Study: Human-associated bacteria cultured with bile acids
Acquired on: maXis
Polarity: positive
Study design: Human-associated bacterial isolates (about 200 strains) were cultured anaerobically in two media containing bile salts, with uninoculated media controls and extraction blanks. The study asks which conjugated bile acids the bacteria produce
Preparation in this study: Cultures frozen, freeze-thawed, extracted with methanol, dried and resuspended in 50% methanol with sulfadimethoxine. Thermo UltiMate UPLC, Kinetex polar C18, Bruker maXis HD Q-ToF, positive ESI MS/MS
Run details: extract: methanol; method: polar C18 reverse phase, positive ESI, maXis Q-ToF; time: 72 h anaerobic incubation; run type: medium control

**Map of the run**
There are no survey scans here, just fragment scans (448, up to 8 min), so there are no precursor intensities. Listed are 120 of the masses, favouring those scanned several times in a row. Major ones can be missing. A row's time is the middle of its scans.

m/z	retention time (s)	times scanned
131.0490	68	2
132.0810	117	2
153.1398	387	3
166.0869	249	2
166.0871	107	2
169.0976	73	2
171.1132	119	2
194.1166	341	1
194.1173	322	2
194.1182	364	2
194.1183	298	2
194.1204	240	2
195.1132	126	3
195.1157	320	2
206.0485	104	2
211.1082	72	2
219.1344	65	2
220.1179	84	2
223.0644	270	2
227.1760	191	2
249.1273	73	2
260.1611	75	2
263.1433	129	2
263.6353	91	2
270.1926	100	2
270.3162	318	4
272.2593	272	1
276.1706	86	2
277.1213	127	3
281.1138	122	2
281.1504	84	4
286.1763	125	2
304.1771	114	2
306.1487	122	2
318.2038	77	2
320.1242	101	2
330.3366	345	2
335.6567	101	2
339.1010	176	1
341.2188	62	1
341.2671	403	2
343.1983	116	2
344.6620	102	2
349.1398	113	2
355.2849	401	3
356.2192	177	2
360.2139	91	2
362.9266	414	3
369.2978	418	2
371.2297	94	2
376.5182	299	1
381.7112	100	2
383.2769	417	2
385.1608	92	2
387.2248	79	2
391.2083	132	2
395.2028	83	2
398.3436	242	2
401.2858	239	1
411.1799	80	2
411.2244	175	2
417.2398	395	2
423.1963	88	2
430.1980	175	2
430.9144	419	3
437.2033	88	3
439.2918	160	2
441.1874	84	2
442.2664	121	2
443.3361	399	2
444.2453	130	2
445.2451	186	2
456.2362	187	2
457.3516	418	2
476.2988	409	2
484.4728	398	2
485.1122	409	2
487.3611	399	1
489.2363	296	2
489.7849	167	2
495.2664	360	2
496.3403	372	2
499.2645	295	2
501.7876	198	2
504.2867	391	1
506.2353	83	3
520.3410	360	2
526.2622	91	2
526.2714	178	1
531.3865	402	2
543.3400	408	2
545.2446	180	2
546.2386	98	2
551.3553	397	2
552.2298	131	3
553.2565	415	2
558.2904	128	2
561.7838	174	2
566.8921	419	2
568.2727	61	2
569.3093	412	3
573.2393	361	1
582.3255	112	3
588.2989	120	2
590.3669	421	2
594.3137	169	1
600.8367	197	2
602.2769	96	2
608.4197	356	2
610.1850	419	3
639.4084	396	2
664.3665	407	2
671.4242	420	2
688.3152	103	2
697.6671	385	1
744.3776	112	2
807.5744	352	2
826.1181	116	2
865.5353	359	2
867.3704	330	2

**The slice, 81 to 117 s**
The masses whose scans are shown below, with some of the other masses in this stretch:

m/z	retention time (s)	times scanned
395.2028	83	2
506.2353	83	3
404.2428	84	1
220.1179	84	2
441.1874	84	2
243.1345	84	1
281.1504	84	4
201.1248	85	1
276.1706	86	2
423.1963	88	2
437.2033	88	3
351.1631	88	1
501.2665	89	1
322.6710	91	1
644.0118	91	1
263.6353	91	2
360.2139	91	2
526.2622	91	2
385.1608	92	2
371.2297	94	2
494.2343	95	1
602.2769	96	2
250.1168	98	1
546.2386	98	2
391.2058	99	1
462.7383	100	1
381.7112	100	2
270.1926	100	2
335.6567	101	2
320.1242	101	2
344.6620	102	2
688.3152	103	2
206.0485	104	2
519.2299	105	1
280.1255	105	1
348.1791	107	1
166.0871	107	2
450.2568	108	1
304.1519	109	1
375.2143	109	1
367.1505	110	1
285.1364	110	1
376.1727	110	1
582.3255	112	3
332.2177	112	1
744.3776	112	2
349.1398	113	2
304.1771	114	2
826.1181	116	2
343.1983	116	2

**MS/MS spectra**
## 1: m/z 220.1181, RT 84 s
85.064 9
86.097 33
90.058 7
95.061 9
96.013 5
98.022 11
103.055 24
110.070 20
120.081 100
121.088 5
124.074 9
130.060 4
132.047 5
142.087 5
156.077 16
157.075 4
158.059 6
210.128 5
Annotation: Ion formula C9H18NO5+; adduct and structure open. This scan alone may not settle the call.
Fragment ions:
  120.081: C8H10N+
  103.055: C8H7+

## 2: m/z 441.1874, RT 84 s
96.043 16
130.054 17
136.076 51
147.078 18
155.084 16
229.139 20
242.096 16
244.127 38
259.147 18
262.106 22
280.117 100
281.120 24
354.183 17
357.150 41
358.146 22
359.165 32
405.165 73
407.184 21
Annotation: Ion C20H29N2O9+, likely [M+H]+ of C20H28N2O9; structure open. This scan alone may not settle the call.
Chance of each structure for C20H28N2O9 [M+H]+:
  O=C(CNC(Cc1ccc(O)cc1)C(=O)N1CCCC1C(=O)O)C(O)C(O)C(O)CO (in silico) 0.06
  O=C(O)C1CCCN1C(=O)C(Cc1ccc(O)cc1)NCC1(O)OC(CO)C(O)C1O (in silico) 0.05
  other 0.89
Fragment ions:
  405.165: C20H25N2O7+ (2 H2O lost)
  280.117: C14H18NO5+ (C6H11NO4 lost)
  262.106: C14H16NO4+ (C6H13NO5 lost)
  242.096: C18H12N+
  136.076: C8H10NO+

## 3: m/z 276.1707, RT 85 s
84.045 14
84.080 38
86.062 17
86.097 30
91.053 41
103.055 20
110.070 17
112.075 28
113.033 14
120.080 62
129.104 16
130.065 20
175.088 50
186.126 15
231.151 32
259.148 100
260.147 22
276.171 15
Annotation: Ion formula C15H22N3O2+; adduct and structure open. This scan alone may not settle the call.

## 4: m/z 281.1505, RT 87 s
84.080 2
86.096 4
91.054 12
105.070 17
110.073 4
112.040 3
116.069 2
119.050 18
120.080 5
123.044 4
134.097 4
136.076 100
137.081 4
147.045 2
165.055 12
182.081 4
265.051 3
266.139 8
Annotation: Tentatively Tyrosyl-Valine, CC(C)C(NC(=O)C(N)Cc1ccc(O)cc1)C(=O)O or a related isomer (C14H20N2O4, [M+H]+). Likely class: Carboxylic acids and derivatives.
Fragment ions:
  165.055: C9H9O3+ (C5H12N2O lost)
  136.076: C8H10NO+ (C6H11NO3 lost)
  120.080: C8H10N+ (C6H11NO4 lost)
  119.050: C8H7O+ (C6H14N2O3 lost)
  105.070: C8H9+ (C6H12N2O4 lost)
  91.054: C7H7+ (C7H14N2O4 lost)
  86.096: C5H12N+ (C9H9NO4 lost)

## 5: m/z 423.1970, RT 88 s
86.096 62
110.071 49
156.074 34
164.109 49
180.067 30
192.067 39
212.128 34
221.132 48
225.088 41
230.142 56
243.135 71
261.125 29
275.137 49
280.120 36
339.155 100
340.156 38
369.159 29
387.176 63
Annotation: Ion C17H31N2O10+, likely [M+H]+ of C17H30N2O10; structure open. This scan alone may not settle the call.
Fragment ions:
  387.176: C17H27N2O8+ (2 H2O lost)
  339.155: C16H23N2O6+
  261.125: C14H17N2O3+
  243.135: C11H19N2O4+ (C6H12O6 lost)
  230.142: C14H18N2O+•
  225.088: C10H13N2O4+
  212.128: C11H18NO3+
  192.067: C10H10NO3+
  180.067: C9H10NO3+
  86.096: C5H12N+

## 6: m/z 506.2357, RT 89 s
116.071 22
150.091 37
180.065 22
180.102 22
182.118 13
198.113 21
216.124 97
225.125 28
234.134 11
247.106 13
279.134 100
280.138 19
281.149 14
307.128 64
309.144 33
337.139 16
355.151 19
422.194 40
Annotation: Ion C21H36N3O11+, likely [M+H]+ of C21H35N3O11; structure open.
Chance of each structure for C21H35N3O11 [M+H]+:
  CC(C)C(NCC(=O)C(O)C(O)C(O)CO)C(=O)NC(CCC(=O)O)C(=O)N1CCCC1C(=O)O (in silico) 0.13
  other 0.87
Fragment ions:
  422.194: C20H28N3O7+
  355.151: C16H23N2O7+ (C5H13NO4 lost)
  309.144: C15H21N2O5+ (C6H15NO6 lost)
  281.149: C14H21N2O4+
  279.134: C14H19N2O4+
  234.134: C10H20NO5+
  225.125: C11H17N2O3+
  216.124: C10H18NO4+
  198.113: C10H16NO3+
  182.118: C10H16NO2+
  180.102: C10H14NO2+
  180.065: C9H10NO3+
  150.091: C9H12NO+
  116.071: C5H10NO2+

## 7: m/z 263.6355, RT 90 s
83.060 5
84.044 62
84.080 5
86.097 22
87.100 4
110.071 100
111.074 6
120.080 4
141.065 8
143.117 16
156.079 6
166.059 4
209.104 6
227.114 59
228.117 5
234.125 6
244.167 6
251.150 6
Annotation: No confident match or formula.

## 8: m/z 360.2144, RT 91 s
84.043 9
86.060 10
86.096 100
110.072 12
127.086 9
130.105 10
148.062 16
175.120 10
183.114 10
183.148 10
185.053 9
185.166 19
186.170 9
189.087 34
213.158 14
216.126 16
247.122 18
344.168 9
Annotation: Tentative composition C16H30N3O6+.
Chance of each structure for C16H29N3O6 [M+H]+:
  Leu-Val-Glu, CC(C)CC(N)C(=O)NC(C(=O)NC(CCC(=O)O)C(=O)O)C(C)C 0.14
  Leu-Asp-Leu, CC(C)CC(N)C(=O)NC(CC(=O)O)C(=O)NC(CC(C)C)C(=O)O 0.09
  Ile-Val-Glu, CCC(C)C(N)C(=O)NC(C(=O)NC(CCC(=O)O)C(=O)O)C(C)C 0.04
  Ile-Asp-Ile, CCC(C)C(N)C(=O)NC(CC(=O)O)C(=O)NC(C(=O)O)C(C)CC 0.03
  Val-Ile-Glu, CCC(C)C(NC(=O)C(N)C(C)C)C(=O)NC(CCC(=O)O)C(=O)O 0.03
  other 0.67
Fragment ions:
  216.126: C13H16N2O+•
  189.087: C7H13N2O4+ (C9H17NO2 lost)
  127.086: C6H11N2O+
  86.096: C5H12N+
  86.060: C4H8NO+

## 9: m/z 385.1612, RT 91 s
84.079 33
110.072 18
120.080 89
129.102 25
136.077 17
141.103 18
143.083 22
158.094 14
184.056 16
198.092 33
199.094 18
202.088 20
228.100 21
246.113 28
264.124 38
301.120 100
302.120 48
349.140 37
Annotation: Tentative composition C17H25N2O8+. This scan alone may not settle the call.
Fragment ions:
  349.140: C17H21N2O6+ (2 H2O lost)
  301.120: C16H17N2O4+
  264.124: C14H18NO4+ (C3H7NO4 lost)
  246.113: C14H16NO3+ (C3H9NO5 lost)
  228.100: C11H16O5+•
  198.092: C13H12NO+
  141.103: C7H13N2O+
  136.077: C8H10NO+
  129.102: C6H13N2O+
  120.080: C8H10N+

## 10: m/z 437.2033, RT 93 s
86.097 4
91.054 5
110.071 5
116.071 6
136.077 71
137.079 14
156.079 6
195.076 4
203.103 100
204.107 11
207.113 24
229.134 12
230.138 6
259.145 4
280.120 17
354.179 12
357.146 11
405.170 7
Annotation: Ion C20H29N4O7+, likely [M+H]+ of C20H28N4O7; structure open.
Chance of each structure for C20H28N4O7 [M+H]+:
  CC(N)C(=O)NC(Cc1ccc(O)cc1)C(=O)N1CCCC1C(=O)NC(CO)C(=O)O (in silico) 0.21
  other 0.79
Fragment ions:
  357.146: C19H21N2O5+
  354.179: C17H26N2O6+•
  280.120: C17H16N2O2+•
  230.138: C11H20NO4+
  229.134: C14H17N2O+
  207.113: C11H15N2O2+
  203.103: C8H15N2O4+
  136.077: C8H10NO+
  116.071: C5H10NO2+
  110.071: C5H8N3+
  91.054: C7H7+

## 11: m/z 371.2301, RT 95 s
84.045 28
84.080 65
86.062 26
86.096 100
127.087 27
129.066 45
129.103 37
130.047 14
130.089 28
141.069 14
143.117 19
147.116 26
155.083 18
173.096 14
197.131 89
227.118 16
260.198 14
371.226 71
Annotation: Fragments with one fitting formula: 147.116 C11H15+, 129.103 C6H13N2O+, 127.087 C6H11N2O+, 86.096 C5H12N+, 84.080 C5H10N+, 84.045 C4H6NO+.

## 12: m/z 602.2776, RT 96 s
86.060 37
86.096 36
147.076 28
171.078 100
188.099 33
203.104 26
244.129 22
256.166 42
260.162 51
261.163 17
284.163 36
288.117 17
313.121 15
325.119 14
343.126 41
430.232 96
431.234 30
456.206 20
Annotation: Ion C24H40N7O11+, likely [M+H]+ of C24H39N7O11; structure open. Likely class: Carboxylic acids and derivatives.
Fragment ions:
  456.206: C14H30N7O10+ (C10H10O lost)
  284.163: C14H18N7+
  260.162: C12H18N7+
  256.166: C12H22N3O3+
  244.129: C10H18N3O4+
  203.104: C9H11N6+
  147.076: C5H11N2O3+
  86.096: C5H12N+
  86.060: C4H8NO+

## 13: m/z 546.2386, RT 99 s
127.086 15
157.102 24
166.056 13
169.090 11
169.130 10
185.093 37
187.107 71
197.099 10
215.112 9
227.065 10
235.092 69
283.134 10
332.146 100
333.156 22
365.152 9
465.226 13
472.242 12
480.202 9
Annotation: Tentative composition C22H36N5O11+. This scan alone may not settle the call.
Fragment ions:
  472.242: C20H34N5O8+ (C2H2O3 lost)
  365.152: C9H25N4O11+ (C13H11N lost)
  332.146: C13H22N3O7+
  283.134: C18H19O3+
  235.092: C8H15N2O6+
  227.065: C9H11N2O5+
  187.107: C8H15N2O3+
  185.093: C8H13N2O3+
  157.102: C12H13+
  127.086: C6H11N2O+

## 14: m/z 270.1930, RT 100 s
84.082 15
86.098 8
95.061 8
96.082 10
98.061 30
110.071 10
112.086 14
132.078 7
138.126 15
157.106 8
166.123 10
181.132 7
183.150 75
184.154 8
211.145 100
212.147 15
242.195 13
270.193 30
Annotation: Ion C12H24N5O2+, likely [M+H]+ of C12H23N5O2; structure open. Likely class: Carboxylic acids and derivatives.
Chance of each structure for C12H23N5O2 [M+H]+:
  cyclo(L-Leu-Arg), CC(C)CC1NC(=O)C(CCCNC(=N)N)NC1=O 0.39
  CCC(C)C1NC(=O)C(CCCNC(=N)N)NC1=O (in silico) 0.06
  other 0.55
Fragment ions:
  270.193: C12H24N5O2+ (precursor)
  211.145: C11H19N2O2+ (CH5N3 lost)
  183.150: C10H19N2O+ (C2H5N3O lost)
  166.123: C10H16NO+ (C2H8N4O lost)
  110.071: C5H8N3+ (C7H16N2O2 lost)
  98.061: C5H8NO+ (C7H16N4O lost)

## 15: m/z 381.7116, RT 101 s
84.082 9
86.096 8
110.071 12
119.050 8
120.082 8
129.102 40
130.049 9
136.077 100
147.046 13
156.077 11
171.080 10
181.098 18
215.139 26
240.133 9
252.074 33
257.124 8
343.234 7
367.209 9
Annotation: Fragments with one fitting formula: 130.049 C5H8NO3+, 129.102 C6H13N2O+, 110.071 C5H8N3+, 86.096 C5H12N+.

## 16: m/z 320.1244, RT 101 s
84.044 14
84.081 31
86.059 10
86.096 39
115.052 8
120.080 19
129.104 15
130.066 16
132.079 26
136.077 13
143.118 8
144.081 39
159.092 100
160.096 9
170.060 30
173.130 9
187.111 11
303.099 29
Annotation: [M+H]+ of C15H17N3O5; probably Tryptophyl-Aspartate, NC(Cc1c[nH]c2ccccc12)C(=O)NC(CC(=O)O)C(=O)O or a near isomer. Likely class: Carboxylic acids and derivatives.
Fragment ions:
  303.099: C15H15N2O5+ (NH3 lost)
  187.111: C13H15O+ (C2H3N3O4 lost)
  170.060: C11H8NO+ (C4H10N2O4 lost)
  159.092: C10H11N2+ (C5H7NO5 lost)
  144.081: C10H10N+ (C5H8N2O5 lost)
  130.066: C9H8N+ (C6H10N2O5 lost)
  120.080: C8H10N+
  86.096: C5H12N+
  86.059: C4H8NO+
  84.081: C5H10N+
  84.044: C4H6NO+

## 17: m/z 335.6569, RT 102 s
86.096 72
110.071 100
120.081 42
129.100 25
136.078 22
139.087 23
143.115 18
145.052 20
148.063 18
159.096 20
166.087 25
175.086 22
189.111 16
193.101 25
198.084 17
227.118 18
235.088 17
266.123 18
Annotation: Fragments with one fitting formula: 120.081 C8H10N+, 110.071 C5H8N3+, 86.096 C5H12N+.

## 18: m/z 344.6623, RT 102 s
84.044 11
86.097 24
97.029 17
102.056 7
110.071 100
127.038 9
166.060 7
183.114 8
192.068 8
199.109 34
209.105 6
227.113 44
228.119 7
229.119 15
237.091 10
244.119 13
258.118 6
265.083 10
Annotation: Fragments with one fitting formula: 86.097 C5H12N+, 84.044 C4H6NO+.

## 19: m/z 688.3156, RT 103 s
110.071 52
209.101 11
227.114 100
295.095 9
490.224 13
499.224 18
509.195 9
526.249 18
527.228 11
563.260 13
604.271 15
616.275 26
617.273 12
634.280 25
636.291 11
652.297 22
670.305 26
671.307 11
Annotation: Neutral losses: H2O to 670.305. Fragments with one fitting formula: 110.071 C5H8N3+.

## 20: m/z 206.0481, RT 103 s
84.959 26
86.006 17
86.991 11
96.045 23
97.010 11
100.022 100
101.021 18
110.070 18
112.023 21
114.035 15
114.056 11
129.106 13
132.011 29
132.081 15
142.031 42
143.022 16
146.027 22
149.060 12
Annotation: Ion C7H12NO4S+, likely [M+H]+ of C7H11NO4S; structure open.
Chance of each structure for C7H11NO4S [M+H]+:
  Dacisteine, CC(=O)NC(CSC(C)=O)C(=O)O 0.10
  Telmesteine, CCOC(=O)N1CSCC1C(=O)O 0.06
  4-(1,3-dihydroxypropan-2-yl)thiomorpholine-3,5-dione, O=C1CSCC(=O)N1C(CO)CO 0.05
  other 0.79
Fragment ions:
  146.027: C5H8NO2S+ (C2H4O2 lost)
  142.031: C6H8NOS+ (CH2O2 + H2O lost)
  132.011: C4H6NO2S+ (C3H6O2 lost)
  100.022: C4H6NS+ (C3H6O4 lost)
  97.010: C5H5S+ (C2H7NO4 lost)
  96.045: C5H6NO+ (C2H6O3S lost)
  86.991: C3H3OS+ (C4H9NO3 lost)
  86.006: C3H4NS+ (C4H8O4 lost)

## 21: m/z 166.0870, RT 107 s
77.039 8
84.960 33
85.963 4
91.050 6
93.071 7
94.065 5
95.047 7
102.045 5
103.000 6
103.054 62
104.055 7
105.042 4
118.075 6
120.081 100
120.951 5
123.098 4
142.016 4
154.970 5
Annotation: Likely Phenylalanine, NC(Cc1ccccc1)C(=O)O (C9H11NO2, [M+H]+). Likely class: Carboxylic acids and derivatives. This scan alone may not settle the call.
Chance of each structure for C9H11NO2 [M+H]+:
  Phenylalanine, NC(Cc1ccccc1)C(=O)O 0.82
  other 0.18
Fragment ions:
  120.081: C8H10N+ phenylalanine immonium
  103.054: C8H7+ (CH5NO2 lost)
  94.065: C6H8N+ (C3H4O2 lost)
  77.039: C6H5+ phenyl

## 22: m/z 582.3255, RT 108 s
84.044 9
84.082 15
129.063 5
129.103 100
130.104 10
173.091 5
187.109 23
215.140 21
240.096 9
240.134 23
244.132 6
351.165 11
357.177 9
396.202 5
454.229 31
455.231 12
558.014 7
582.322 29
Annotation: Ion C26H44N7O8+, likely [M+H]+ of C26H43N7O8; structure open.
Chance of each structure for C26H43N7O8 [M+H]+:
  CC(C)C(NC(=O)C1CCCN1C(=O)C(CCCCN)NC(=O)C(CCC(N)=O)NC(=O)C1CCC(=O)N1)C(=O)O (in silico) 0.14
  other 0.86
Fragment ions:
  582.322: C26H44N7O8+ (precursor)
  454.229: C20H32N5O7+ (C6H12N2O lost)
  396.202: C20H30NO7+ (C6H14N6O lost)
  357.177: C15H25N4O6+
  351.165: C16H23N4O5+
  240.134: C11H18N3O3+
  215.140: C13H17N3+•
  129.103: C6H13N2O+
  84.082: C5H10N+
  84.044: C4H6NO+

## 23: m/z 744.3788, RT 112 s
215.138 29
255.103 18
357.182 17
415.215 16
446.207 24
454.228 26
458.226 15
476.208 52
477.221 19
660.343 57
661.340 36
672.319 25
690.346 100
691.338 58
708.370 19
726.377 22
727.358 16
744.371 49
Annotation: Neutral losses: 3 H2O to 690.346.

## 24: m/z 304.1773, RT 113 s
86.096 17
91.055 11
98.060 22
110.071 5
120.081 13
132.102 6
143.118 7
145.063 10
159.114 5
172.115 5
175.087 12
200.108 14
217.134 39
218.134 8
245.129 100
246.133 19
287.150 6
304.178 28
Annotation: [M+H]+ of C15H21N5O2; probably N=C(N)NCCCC1NC(=O)C(Cc2ccccc2)NC1=O or a near isomer. Likely class: Carboxylic acids and derivatives.
Fragment ions:
  304.178: C15H22N5O2+ (precursor)
  287.150: C15H19N4O2+ (NH3 lost)
  245.129: C14H17N2O2+ (CH5N3 lost)
  217.134: C13H17N2O+ (C2H5N3O lost)
  200.108: C13H14NO+ (C2H8N4O lost)
  175.087: C10H11N2O+ (C5H11N3O lost)
  145.063: C8H7N3+•
  143.118: C7H15N2O+ (C8H7N3O lost)
  132.102: C6H14NO2+ (C9H8N4 lost)
  120.081: C8H10N+ (C7H12N4O2 lost)
  110.071: C5H8N3+ (C10H14N2O2 lost)
  98.060: C5H8NO+
  86.096: C5H12N+

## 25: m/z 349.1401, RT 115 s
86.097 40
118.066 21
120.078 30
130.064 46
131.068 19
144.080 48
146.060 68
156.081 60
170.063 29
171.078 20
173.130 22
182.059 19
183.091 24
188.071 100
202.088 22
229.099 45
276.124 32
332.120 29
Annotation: Ion C17H21N2O6+, likely [M+H]+ of C17H20N2O6; structure open.
Fragment ions:
  276.124: C15H18NO4+ (C2H3NO2 lost)
  188.071: C11H10NO2+ (C6H11NO4 lost)
  183.091: C12H11N2+ (C5H10O6 lost)
  182.059: C12H8NO+ (C5H13NO5 lost)
  156.081: C11H10N+ (C6H11NO6 lost)
  146.060: C9H8NO+
  144.080: C10H10N+
  130.064: C9H8N+
  118.066: C8H8N+
  86.097: C5H12N+

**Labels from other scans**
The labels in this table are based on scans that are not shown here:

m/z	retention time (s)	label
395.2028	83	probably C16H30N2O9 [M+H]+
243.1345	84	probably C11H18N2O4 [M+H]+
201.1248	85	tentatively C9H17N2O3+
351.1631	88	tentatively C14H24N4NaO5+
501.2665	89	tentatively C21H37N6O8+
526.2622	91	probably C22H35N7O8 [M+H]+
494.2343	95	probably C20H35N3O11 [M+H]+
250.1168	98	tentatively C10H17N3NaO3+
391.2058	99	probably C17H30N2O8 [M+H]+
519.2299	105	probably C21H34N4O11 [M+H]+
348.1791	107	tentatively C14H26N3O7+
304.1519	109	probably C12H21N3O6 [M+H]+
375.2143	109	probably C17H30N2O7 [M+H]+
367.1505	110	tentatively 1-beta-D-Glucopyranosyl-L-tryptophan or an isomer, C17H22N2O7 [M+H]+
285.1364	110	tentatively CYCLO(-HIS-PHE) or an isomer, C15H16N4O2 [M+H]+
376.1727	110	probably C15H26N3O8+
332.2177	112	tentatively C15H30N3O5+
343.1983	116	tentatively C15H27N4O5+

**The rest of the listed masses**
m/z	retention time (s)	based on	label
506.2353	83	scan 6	probably C21H35N3O11 [M+H]+
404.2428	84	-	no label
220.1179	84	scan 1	probably C9H18NO5+
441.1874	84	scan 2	probably C20H28N2O9 [M+H]+
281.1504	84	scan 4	tentatively Tyrosyl-Valine or an isomer, C14H20N2O4 [M+H]+
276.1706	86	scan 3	probably C15H22N3O2+
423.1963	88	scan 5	probably C17H30N2O10 [M+H]+
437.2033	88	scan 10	probably C20H28N4O7 [M+H]+
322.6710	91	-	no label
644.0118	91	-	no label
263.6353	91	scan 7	no label
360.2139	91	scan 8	tentatively C16H30N3O6+
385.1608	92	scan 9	tentatively C17H25N2O8+
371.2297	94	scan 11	no label
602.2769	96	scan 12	probably C24H39N7O11 [M+H]+
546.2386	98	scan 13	tentatively C22H36N5O11+
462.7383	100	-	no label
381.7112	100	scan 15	no label
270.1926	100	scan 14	probably C12H23N5O2 [M+H]+
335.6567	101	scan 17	no label
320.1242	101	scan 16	likely Tryptophyl-Aspartate or an isomer, C15H17N3O5 [M+H]+
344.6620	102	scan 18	no label
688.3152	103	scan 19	no label
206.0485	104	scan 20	probably C7H11NO4S [M+H]+
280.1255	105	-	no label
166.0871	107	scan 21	likely Phenylalanine, C9H11NO2 [M+H]+
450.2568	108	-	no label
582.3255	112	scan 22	probably C26H43N7O8 [M+H]+
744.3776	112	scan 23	no label
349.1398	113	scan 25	probably C17H20N2O6 [M+H]+
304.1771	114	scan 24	likely N=C(N)NCCCC1NC(=O)C(Cc2ccccc2)NC1=O or an isomer, C15H21N5O2 [M+H]+
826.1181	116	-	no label